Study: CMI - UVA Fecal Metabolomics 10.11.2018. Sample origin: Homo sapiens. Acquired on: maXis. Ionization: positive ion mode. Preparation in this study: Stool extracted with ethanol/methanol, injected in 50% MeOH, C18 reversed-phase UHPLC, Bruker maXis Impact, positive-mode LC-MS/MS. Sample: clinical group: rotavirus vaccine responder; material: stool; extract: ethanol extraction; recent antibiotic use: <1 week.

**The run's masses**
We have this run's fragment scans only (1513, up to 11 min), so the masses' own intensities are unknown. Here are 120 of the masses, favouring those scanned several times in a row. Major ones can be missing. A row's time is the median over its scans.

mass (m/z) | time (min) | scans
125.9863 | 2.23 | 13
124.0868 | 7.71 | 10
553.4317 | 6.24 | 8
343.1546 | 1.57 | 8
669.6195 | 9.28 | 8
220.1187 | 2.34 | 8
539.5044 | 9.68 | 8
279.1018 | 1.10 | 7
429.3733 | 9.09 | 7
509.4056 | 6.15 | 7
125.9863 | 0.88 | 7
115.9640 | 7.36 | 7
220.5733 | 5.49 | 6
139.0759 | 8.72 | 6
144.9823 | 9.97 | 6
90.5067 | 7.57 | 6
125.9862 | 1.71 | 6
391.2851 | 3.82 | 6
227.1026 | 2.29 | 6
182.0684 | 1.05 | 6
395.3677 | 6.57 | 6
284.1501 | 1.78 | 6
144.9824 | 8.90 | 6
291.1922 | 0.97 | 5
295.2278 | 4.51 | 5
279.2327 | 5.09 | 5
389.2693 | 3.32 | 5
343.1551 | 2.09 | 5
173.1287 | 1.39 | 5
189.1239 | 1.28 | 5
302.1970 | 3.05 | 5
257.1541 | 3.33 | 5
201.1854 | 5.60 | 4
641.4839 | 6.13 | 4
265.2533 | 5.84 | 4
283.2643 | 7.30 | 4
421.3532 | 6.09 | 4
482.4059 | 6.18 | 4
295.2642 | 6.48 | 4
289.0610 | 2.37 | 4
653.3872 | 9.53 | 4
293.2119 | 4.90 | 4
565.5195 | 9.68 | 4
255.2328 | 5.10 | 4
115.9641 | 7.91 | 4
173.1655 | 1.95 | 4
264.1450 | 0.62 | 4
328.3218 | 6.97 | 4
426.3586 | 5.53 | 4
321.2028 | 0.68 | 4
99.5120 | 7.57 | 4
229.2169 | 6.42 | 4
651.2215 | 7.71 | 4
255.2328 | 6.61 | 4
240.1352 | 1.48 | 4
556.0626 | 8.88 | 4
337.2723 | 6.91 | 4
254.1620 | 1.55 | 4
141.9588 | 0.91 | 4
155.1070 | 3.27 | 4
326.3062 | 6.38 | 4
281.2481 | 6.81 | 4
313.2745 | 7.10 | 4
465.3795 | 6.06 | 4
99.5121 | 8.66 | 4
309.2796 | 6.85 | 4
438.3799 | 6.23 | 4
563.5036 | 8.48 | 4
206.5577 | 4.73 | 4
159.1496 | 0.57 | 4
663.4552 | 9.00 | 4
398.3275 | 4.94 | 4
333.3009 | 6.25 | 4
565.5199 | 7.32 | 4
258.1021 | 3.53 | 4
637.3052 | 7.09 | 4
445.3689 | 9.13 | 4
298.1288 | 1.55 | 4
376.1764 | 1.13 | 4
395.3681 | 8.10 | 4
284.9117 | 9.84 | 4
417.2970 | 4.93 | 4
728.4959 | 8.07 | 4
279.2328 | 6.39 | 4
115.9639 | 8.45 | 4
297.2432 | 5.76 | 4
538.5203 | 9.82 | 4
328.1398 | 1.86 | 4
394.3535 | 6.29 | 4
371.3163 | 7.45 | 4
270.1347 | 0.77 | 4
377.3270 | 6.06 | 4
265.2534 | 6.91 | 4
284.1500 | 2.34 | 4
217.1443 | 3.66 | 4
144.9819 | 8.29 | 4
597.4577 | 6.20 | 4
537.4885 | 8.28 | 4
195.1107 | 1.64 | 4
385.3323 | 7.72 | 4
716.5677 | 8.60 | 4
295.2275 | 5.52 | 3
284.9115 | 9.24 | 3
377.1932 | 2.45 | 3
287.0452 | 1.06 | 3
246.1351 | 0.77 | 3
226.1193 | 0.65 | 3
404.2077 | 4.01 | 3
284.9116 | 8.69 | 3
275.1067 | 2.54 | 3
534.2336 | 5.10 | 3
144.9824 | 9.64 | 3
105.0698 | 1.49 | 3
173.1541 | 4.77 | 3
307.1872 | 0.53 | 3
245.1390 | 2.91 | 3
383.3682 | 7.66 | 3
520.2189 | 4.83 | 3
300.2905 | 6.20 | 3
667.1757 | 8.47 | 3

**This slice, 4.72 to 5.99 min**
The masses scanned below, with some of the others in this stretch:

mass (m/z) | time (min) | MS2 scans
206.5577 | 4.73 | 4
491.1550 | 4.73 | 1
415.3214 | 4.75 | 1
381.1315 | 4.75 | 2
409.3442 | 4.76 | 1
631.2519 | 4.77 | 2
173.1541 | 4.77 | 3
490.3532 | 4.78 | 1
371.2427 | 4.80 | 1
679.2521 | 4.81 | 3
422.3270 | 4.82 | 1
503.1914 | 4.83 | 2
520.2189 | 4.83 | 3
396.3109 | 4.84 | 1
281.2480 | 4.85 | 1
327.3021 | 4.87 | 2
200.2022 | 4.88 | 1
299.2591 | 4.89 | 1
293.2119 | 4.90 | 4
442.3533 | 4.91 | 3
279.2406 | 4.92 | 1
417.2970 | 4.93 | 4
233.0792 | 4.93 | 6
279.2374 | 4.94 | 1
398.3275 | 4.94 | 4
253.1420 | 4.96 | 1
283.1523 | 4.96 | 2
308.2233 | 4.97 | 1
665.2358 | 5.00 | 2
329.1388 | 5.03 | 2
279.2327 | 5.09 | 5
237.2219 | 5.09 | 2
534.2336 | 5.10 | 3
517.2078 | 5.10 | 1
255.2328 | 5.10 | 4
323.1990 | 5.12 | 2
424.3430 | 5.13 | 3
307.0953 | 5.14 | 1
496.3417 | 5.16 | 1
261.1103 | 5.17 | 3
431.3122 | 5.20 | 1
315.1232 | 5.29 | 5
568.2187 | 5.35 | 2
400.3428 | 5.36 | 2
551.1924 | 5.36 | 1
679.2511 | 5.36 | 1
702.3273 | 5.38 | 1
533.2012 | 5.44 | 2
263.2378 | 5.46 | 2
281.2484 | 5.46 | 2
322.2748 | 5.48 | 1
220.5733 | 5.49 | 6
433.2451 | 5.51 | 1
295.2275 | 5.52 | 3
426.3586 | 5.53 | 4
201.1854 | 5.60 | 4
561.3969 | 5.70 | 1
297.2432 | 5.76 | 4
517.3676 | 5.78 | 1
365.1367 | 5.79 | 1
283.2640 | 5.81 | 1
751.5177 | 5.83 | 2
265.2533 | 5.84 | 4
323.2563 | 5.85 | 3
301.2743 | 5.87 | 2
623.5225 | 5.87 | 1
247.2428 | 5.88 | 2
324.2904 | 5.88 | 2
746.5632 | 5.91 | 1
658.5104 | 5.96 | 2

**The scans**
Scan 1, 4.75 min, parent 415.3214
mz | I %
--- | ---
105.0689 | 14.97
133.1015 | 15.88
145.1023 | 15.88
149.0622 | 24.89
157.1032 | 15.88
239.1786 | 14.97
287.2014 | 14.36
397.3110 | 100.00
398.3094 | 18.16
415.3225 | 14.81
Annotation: The ion is C27H43O3+.

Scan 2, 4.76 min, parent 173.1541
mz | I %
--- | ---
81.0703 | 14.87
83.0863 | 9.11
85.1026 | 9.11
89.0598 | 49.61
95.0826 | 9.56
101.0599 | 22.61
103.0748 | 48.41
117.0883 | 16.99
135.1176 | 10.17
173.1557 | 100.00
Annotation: Candidate ion formulas, none certain: C10H21O2+ 0.66. The first would be C10H20O2 as [M+H]+. Assuming C10H21O2+: peaks explained: 103.0748 C5H11O2+, 101.0599 C5H9O2+, 83.0863 C6H11+, 81.0703 C6H9+. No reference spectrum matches.

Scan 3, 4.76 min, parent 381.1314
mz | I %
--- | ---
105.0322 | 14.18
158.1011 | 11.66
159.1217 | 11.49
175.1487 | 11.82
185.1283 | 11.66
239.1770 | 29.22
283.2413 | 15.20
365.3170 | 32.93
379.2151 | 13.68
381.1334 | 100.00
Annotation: Tentative composition C20H22NaO6+. This scan alone may not settle the call.

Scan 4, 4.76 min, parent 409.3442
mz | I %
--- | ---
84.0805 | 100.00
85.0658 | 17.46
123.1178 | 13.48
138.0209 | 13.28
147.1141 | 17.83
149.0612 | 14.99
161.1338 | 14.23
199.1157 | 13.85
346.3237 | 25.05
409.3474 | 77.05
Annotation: Fragments with one fitting formula: 84.0805 C5H10N+. Candidate ion formulas, none certain: C24H45N2O3+ 0.12. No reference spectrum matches.

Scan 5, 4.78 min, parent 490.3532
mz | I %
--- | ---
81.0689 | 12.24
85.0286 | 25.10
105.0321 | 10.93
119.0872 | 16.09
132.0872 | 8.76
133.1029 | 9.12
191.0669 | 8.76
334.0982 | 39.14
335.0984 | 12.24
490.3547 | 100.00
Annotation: Tentative composition C29H48NO5+. This scan alone may not settle the call.

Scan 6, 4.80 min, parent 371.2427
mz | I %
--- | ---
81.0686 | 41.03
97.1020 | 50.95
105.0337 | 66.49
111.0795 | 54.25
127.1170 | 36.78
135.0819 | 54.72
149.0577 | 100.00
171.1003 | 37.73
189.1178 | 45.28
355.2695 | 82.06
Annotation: Tentative composition C20H35O6+. This scan alone may not settle the call.

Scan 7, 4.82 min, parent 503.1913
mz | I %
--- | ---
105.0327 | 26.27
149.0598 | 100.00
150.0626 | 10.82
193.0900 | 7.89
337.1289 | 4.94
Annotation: Ion C26H31O10+, likely [M+H]+ of C26H30O10; structure open. This scan alone may not settle the call. (p = 0.73).
Peaks: 337.1289 C17H21O7+ | 149.0598 C9H9O2+ | 105.0327 C7H5O+
Ranked candidates for C26H30O10 [M+H]+: O=C(CCC(=O)OCCOCCOC(=O)c1ccccc1)OCCOCCOC(=O)c1ccccc1 (in silico): 0.11 | other: 0.89

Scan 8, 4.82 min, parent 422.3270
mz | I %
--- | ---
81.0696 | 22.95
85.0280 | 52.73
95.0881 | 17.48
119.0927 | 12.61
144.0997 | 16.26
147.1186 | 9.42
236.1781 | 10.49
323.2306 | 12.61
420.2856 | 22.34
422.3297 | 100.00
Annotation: Fragments with one fitting formula: 85.0280 C4H5O2+, 81.0696 C6H9+. No confident formula. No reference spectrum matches.

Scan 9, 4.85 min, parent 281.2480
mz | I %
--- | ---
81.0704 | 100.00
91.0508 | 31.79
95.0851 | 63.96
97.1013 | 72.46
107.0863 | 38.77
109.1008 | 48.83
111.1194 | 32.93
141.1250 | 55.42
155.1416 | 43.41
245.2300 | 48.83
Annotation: The ion is C18H33O2+.

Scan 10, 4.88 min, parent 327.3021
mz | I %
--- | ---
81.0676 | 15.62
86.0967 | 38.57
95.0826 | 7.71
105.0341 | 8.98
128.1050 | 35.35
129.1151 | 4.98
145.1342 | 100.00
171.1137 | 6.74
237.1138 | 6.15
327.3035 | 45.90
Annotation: Tentative composition C19H39N2O2+. The call may need more than this one scan. (p = 0.79).
Peaks: 327.3035 C19H39N2O2+ precursor | 171.1137 C8H15N2O2+ | 145.1342 C7H17N2O+ | 105.0341 C7H5O+ | 86.0967 C5H12N+

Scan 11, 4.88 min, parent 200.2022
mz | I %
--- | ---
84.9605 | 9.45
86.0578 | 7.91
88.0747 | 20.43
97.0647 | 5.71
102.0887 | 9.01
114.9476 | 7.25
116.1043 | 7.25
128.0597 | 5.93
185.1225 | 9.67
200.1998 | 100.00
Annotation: Tentative composition C12H26NO+. The call may need more than this one scan.

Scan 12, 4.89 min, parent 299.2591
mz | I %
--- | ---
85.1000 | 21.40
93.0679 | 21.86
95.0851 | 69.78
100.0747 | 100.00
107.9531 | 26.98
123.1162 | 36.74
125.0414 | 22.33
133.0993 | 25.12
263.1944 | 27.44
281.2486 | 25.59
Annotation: The ion is C18H35O3+. Much of the strong signal is not assigned to this ion.

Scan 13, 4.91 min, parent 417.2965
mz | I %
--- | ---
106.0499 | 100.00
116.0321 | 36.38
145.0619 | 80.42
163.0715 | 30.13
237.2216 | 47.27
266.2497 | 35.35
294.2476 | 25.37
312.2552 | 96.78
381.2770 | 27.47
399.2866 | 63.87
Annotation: Tentative composition C21H41N2O6+. This scan alone may not settle the call. (p = 0.90).
Peaks: 399.2866 C21H39N2O5+ (loss of H2O) | 237.2216 C16H29O+ | 163.0715 C5H11N2O4+ | 145.0619 C5H9N2O3+ | 106.0499 C3H8NO3+

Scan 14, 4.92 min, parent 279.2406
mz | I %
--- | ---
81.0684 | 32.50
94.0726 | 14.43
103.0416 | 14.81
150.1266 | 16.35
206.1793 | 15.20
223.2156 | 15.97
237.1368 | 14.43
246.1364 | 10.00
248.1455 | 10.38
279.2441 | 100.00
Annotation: No confident formula. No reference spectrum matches.

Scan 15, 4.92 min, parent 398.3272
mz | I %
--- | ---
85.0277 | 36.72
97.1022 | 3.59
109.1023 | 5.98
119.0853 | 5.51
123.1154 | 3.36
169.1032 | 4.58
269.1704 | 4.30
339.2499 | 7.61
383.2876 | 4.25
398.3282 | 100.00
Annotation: Tentative composition C23H44NO4+. (p = 0.87). Class: Fatty Acyls.
Peaks: 398.3282 C23H44NO4+ precursor | 119.0853 C9H11+ | 97.1022 C7H13+ | 85.0277 C4H5O2+

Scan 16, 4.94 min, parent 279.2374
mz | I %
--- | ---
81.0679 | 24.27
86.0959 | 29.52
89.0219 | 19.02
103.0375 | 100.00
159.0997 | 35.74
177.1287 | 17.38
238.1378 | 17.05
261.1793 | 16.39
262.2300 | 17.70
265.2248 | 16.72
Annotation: Fragments with one fitting formula: 86.0959 C5H12N+. No confident formula. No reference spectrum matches.

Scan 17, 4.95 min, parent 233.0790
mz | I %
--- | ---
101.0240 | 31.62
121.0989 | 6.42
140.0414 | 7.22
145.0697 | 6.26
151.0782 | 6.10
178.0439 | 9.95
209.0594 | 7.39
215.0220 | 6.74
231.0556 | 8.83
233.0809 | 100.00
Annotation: Fragments with one fitting formula: 101.0240 C4H5O3+. No confident formula. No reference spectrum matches.

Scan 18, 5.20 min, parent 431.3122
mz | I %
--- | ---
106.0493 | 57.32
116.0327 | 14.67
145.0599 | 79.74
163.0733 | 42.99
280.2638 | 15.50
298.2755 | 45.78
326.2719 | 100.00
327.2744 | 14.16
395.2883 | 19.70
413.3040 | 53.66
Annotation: Tentative composition C22H43N2O6+. This scan alone may not settle the call.

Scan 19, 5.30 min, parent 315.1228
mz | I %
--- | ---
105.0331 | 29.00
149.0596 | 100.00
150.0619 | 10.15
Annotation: [M+H]+ of C18H18O5, probably Diethylene glycol dibenzoate, O=C(OCCOCCOC(=O)c1ccccc1)c1ccccc1. This scan alone may not settle the call. (p = 0.87).
Peaks: 149.0596 C9H9O2+ | 105.0331 C7H5O+ benzoyl
Ranked candidates for C18H18O5 [M+H]+: Diethylene glycol dibenzoate, O=C(OCCOCCOC(=O)c1ccccc1)c1ccccc1: 0.87 | other: 0.13

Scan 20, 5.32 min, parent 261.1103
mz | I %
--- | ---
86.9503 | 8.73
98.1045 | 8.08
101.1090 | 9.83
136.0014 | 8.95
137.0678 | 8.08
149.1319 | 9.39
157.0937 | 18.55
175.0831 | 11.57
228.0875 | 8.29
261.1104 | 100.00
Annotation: Tentative composition C13H18NaO4+. This scan alone may not settle the call.

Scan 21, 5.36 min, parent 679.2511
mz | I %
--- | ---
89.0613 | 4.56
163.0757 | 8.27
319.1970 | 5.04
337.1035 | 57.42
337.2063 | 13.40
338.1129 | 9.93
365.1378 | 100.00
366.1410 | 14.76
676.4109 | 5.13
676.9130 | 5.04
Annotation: Candidate ion formulas, none certain: C27H43N4O14S+ 0.11; C36H43N2O7S2+ 0.08. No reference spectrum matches.

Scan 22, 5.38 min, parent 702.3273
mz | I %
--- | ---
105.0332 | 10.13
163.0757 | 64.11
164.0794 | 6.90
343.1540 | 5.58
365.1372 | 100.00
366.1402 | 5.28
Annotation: [2M+NH4]+ of C20H22O5; a weak lead is Di(propylene glycol) dibenzoate, CC(COCC(C)OC(=O)c1ccccc1)OC(=O)c1ccccc1 or something close to it. This ion alone may not settle the call. (p = 0.53).
Peaks: 365.1372 C22H21O5+ | 343.1540 C20H23O5+ | 163.0757 C10H11O2+ | 105.0332 C7H5O+

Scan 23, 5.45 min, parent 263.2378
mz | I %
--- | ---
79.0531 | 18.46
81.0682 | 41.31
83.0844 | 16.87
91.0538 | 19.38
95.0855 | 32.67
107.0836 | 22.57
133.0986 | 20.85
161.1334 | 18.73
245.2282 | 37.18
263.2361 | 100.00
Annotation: The ion is C18H31O+. This scan alone may not settle the call.

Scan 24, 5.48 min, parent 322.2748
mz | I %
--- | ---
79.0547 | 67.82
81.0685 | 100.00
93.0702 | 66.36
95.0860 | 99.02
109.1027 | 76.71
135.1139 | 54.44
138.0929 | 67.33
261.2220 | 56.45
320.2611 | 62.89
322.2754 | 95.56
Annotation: The ion is C20H36NO2+.

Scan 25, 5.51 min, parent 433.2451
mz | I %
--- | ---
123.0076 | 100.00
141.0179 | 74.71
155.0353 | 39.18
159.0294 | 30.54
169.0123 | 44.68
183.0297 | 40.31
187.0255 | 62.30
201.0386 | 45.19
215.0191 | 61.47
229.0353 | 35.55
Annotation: Candidate ion formulas, none certain: C22H33N4O5+ 0.11. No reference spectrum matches.

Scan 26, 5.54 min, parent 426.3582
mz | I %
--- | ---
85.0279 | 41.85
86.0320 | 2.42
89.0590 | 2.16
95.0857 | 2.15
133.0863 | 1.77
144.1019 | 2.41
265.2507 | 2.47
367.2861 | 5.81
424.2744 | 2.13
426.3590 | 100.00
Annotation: CAR 18:1, C25H47NO4, [M+H]+ (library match). The chain is known only by its carbons and double bonds. (acylcarnitine).
Peaks: 426.3590 C25H48NO4+ precursor | 367.2861 C22H39O4+ (loss of C3H9N) | 144.1019 C7H14NO2+ | 95.0857 C7H11+ | 85.0279 C4H5O2+

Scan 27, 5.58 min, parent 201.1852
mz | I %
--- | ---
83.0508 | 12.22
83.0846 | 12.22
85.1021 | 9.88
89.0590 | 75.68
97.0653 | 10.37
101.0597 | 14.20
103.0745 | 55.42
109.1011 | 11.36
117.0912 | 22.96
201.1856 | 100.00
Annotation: Ion C12H25O2+, likely [M+H]+ of C12H24O2; structure open. (p = 0.92). Class: Fatty Acyls. This scan alone may not settle the call.
Peaks: 201.1856 C12H25O2+ precursor | 117.0912 C6H13O2+ (loss of C6H12) | 109.1011 C8H13+ | 103.0745 C5H11O2+ (loss of C7H14) | 101.0597 C5H9O2+ | 97.0653 C6H9O+ | 85.1021 C6H13+

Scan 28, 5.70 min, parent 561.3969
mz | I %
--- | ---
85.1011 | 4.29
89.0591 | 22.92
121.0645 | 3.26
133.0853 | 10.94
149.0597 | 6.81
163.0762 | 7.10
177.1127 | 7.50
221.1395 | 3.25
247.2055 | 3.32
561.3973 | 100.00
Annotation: [M+Na]+ of C28H58O9; a weak lead is Octaethylene glycol monododecyl ether, CCCCCCCCCCCCOCCOCCOCCOCCOCCOCCOCCOCCO or something close to it. This scan alone may not settle the call. (p = 0.59).
Peaks: 561.3973 C28H58NaO9+ precursor | 247.2055 C17H27O+ | 221.1395 C10H21O5+ | 177.1127 C8H17O4+ | 163.0762 C10H11O2+ | 149.0597 C9H9O2+ | 133.0853 C6H13O3+ | 121.0645 C8H9O+ | 89.0591 C4H9O2+ | 85.1011 C6H13+

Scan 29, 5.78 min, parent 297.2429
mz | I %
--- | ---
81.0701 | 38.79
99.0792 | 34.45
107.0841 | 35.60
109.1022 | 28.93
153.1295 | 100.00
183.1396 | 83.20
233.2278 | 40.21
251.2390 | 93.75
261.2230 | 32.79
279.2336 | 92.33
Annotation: Ion C18H33O3+, likely [M+H]+ of C18H32O3; structure open.

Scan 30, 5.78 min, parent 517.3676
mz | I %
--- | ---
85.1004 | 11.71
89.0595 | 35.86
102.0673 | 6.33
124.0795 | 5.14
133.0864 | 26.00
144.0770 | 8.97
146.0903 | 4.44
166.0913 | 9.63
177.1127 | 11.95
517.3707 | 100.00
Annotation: Fragments with one fitting formula: 144.0770 C5H10N3O2+, 133.0864 C6H13O3+, 89.0595 C4H9O2+. No confident formula. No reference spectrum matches.

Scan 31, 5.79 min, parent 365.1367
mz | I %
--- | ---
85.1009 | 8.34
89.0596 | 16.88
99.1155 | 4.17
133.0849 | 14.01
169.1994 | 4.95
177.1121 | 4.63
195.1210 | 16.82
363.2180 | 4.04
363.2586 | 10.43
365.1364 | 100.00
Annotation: The ion is C20H22NaO5+. This ion alone may not settle the call.

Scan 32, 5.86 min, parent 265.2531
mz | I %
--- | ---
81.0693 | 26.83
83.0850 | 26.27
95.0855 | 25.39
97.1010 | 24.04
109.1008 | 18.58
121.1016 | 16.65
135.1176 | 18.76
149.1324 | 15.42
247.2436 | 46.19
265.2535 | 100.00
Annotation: The ion is C18H33O+. (p = 1.00). Class: Fatty Acyls.
Peaks: 265.2535 C18H33O+ precursor | 149.1324 C11H17+ | 135.1176 C10H15+ | 121.1016 C9H13+ | 109.1008 C8H13+ | 97.1010 C7H13+ | 95.0855 C7H11+ | 83.0850 C6H11+ | 81.0693 C6H9+

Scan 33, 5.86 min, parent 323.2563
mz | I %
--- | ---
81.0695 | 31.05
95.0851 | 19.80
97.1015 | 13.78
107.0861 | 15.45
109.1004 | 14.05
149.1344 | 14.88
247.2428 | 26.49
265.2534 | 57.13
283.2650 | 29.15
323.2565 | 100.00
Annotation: Tentative composition C18H36NaO3+. (p = 0.78).
Peaks: 323.2565 C18H36NaO3+ precursor | 265.2534 C18H33O+ | 247.2428 C18H31+ | 109.1004 C8H13+ | 107.0861 C8H11+ | 97.1015 C7H13+ | 95.0851 C7H11+ | 81.0695 C6H9+

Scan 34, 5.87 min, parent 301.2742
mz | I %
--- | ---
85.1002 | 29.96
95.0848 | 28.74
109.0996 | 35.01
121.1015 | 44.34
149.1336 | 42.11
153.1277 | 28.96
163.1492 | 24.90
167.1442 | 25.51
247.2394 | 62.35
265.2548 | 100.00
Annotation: The ion is C18H37O3+.

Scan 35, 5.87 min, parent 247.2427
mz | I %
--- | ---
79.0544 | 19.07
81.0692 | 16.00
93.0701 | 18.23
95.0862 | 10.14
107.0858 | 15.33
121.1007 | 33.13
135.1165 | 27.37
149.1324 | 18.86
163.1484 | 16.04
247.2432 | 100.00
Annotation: The ion is C18H31+. (p = 1.00).
Peaks: 247.2432 C18H31+ precursor | 163.1484 C12H19+ (loss of C6H12) | 149.1324 C11H17+ (loss of C7H14) | 135.1165 C10H15+ | 121.1007 C9H13+ | 107.0858 C8H11+ | 95.0862 C7H11+ | 93.0701 C7H9+ | 81.0692 C6H9+ | 79.0544 C6H7+

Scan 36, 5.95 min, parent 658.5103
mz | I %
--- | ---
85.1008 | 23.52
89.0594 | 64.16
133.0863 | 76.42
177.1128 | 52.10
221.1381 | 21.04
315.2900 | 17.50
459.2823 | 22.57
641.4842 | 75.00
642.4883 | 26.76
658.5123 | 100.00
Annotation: [M+NH4]+ of C33H68O11; a weak lead is C13-Alcohol-10-ethoxylate, CCCCCCCCCCCCCOCCOCCOCCOCCOCCOCCOCCOCCOCCOCCO or something close to it. (p = 0.52).
Peaks: 658.5123 C33H72NO11+ precursor | 641.4842 C33H69O11+ (loss of NH3) | 459.2823 C20H43O11+ | 315.2900 C19H39O3+ | 221.1381 C10H21O5+ | 177.1128 C8H17O4+ | 133.0863 C6H13O3+ | 89.0594 C4H9O2+ | 85.1008 C6H13+
Ranked candidates for C33H68O11 [M+NH4]+: C13-Alcohol-10-ethoxylate, CCCCCCCCCCCCCOCCOCCOCCOCCOCCOCCOCCOCCOCCOCCO: 0.40 | CC(C)CCCCCCCCCCOCCOCCOCCOCCOCCOCCOCCOCCOCCOCCO: 0.07 | other: 0.53

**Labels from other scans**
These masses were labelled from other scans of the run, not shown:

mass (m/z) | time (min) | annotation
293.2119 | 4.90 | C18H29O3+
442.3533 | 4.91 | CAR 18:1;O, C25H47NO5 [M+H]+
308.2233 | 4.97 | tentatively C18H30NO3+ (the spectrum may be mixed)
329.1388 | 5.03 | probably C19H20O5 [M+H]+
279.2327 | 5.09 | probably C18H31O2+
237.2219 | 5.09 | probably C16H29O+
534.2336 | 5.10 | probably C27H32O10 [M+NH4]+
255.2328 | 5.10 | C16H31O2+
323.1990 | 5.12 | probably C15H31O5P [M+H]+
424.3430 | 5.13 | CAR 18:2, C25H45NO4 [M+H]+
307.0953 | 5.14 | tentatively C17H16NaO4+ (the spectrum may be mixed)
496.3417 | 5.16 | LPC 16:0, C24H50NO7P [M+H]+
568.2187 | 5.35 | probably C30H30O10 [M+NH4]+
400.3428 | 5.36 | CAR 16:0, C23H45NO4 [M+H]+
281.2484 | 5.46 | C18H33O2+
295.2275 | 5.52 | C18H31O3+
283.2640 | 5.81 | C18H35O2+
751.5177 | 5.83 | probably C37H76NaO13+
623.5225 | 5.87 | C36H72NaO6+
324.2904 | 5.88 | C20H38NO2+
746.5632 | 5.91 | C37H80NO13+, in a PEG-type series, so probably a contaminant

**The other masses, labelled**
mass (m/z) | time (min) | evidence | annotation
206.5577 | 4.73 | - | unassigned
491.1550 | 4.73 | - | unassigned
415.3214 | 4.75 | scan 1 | probably C27H43O3+
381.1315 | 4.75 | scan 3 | tentatively C20H22NaO6+
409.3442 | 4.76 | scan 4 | unassigned
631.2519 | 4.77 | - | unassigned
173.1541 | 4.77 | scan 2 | unassigned
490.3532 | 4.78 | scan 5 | tentatively C29H48NO5+
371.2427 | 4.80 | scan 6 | tentatively C20H35O6+
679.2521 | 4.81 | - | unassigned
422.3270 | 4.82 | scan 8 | unassigned
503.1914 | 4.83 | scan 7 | probably C26H30O10 [M+H]+
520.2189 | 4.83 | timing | probably [M+NH4]+ of the molecule that gives 503.1914 (C26H30O10)
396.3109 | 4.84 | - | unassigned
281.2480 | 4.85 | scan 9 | probably C18H33O2+
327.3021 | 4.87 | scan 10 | tentatively C19H39N2O2+
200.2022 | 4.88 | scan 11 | tentatively C12H26NO+
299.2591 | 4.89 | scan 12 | probably C18H35O3+ (the spectrum may be mixed)
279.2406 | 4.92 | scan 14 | unassigned
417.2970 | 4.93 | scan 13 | tentatively C21H41N2O6+
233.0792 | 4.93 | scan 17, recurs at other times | unassigned (perhaps background, or a peak's tail)
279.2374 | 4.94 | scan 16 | unassigned
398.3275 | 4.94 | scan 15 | tentatively C23H44NO4+
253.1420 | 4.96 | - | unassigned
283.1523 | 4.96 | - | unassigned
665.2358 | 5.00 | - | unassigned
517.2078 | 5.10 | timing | probably [M+H]+ of the molecule that gives 534.2336 (C27H32O10)
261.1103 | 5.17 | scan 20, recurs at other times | tentatively C13H18NaO4+ (perhaps background, or a peak's tail)
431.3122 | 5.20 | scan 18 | tentatively C22H43N2O6+
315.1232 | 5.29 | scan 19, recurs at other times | likely Diethylene glycol dibenzoate, C18H18O5 [M+H]+, usually a lab contaminant (perhaps background, or a peak's tail)
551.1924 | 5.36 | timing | probably [M+H]+ of the molecule that gives 568.2187 (C30H30O10)
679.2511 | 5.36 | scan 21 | unassigned
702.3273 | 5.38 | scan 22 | tentatively Di(propylene glycol) dibenzoate or an isomer, C20H22O5 [2M+NH4]+, usually a lab contaminant
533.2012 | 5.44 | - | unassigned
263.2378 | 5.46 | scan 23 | probably C18H31O+
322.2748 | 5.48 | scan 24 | probably C20H36NO2+
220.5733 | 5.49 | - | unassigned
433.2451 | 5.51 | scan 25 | unassigned
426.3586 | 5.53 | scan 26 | putatively CAR 18:1, C25H47NO4 [M+H]+
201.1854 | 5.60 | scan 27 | probably C12H24O2 [M+H]+
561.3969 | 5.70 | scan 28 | tentatively Octaethylene glycol monododecyl ether or an isomer, C28H58O9 [M+Na]+, usually a lab contaminant
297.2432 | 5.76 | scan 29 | probably C18H32O3 [M+H]+
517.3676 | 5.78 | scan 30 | unassigned
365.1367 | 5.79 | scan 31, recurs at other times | probably C20H22NaO5+ (perhaps background, or a peak's tail)
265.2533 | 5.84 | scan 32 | C18H33O+
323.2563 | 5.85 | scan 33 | tentatively C18H36NaO3+
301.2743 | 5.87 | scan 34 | probably C18H37O3+
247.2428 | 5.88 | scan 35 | C18H31+
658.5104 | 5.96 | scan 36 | tentatively C13-Alcohol-10-ethoxylate or an isomer, C33H68O11 [M+NH4]+, usually a lab contaminant

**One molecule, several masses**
- At 4.83 min, 2 masses probably come from one molecule, C26H30O10: 503.1914 [M+H]+ and 520.2189 [M+NH4]+.
- At 5.10 min, 2 masses probably come from one molecule, C27H32O10: 534.2336 [M+NH4]+ and 517.2078 [M+H]+.
- At 5.35 min, 2 masses probably come from one molecule, C30H30O10: 568.2187 [M+NH4]+ and 551.1924 [M+H]+.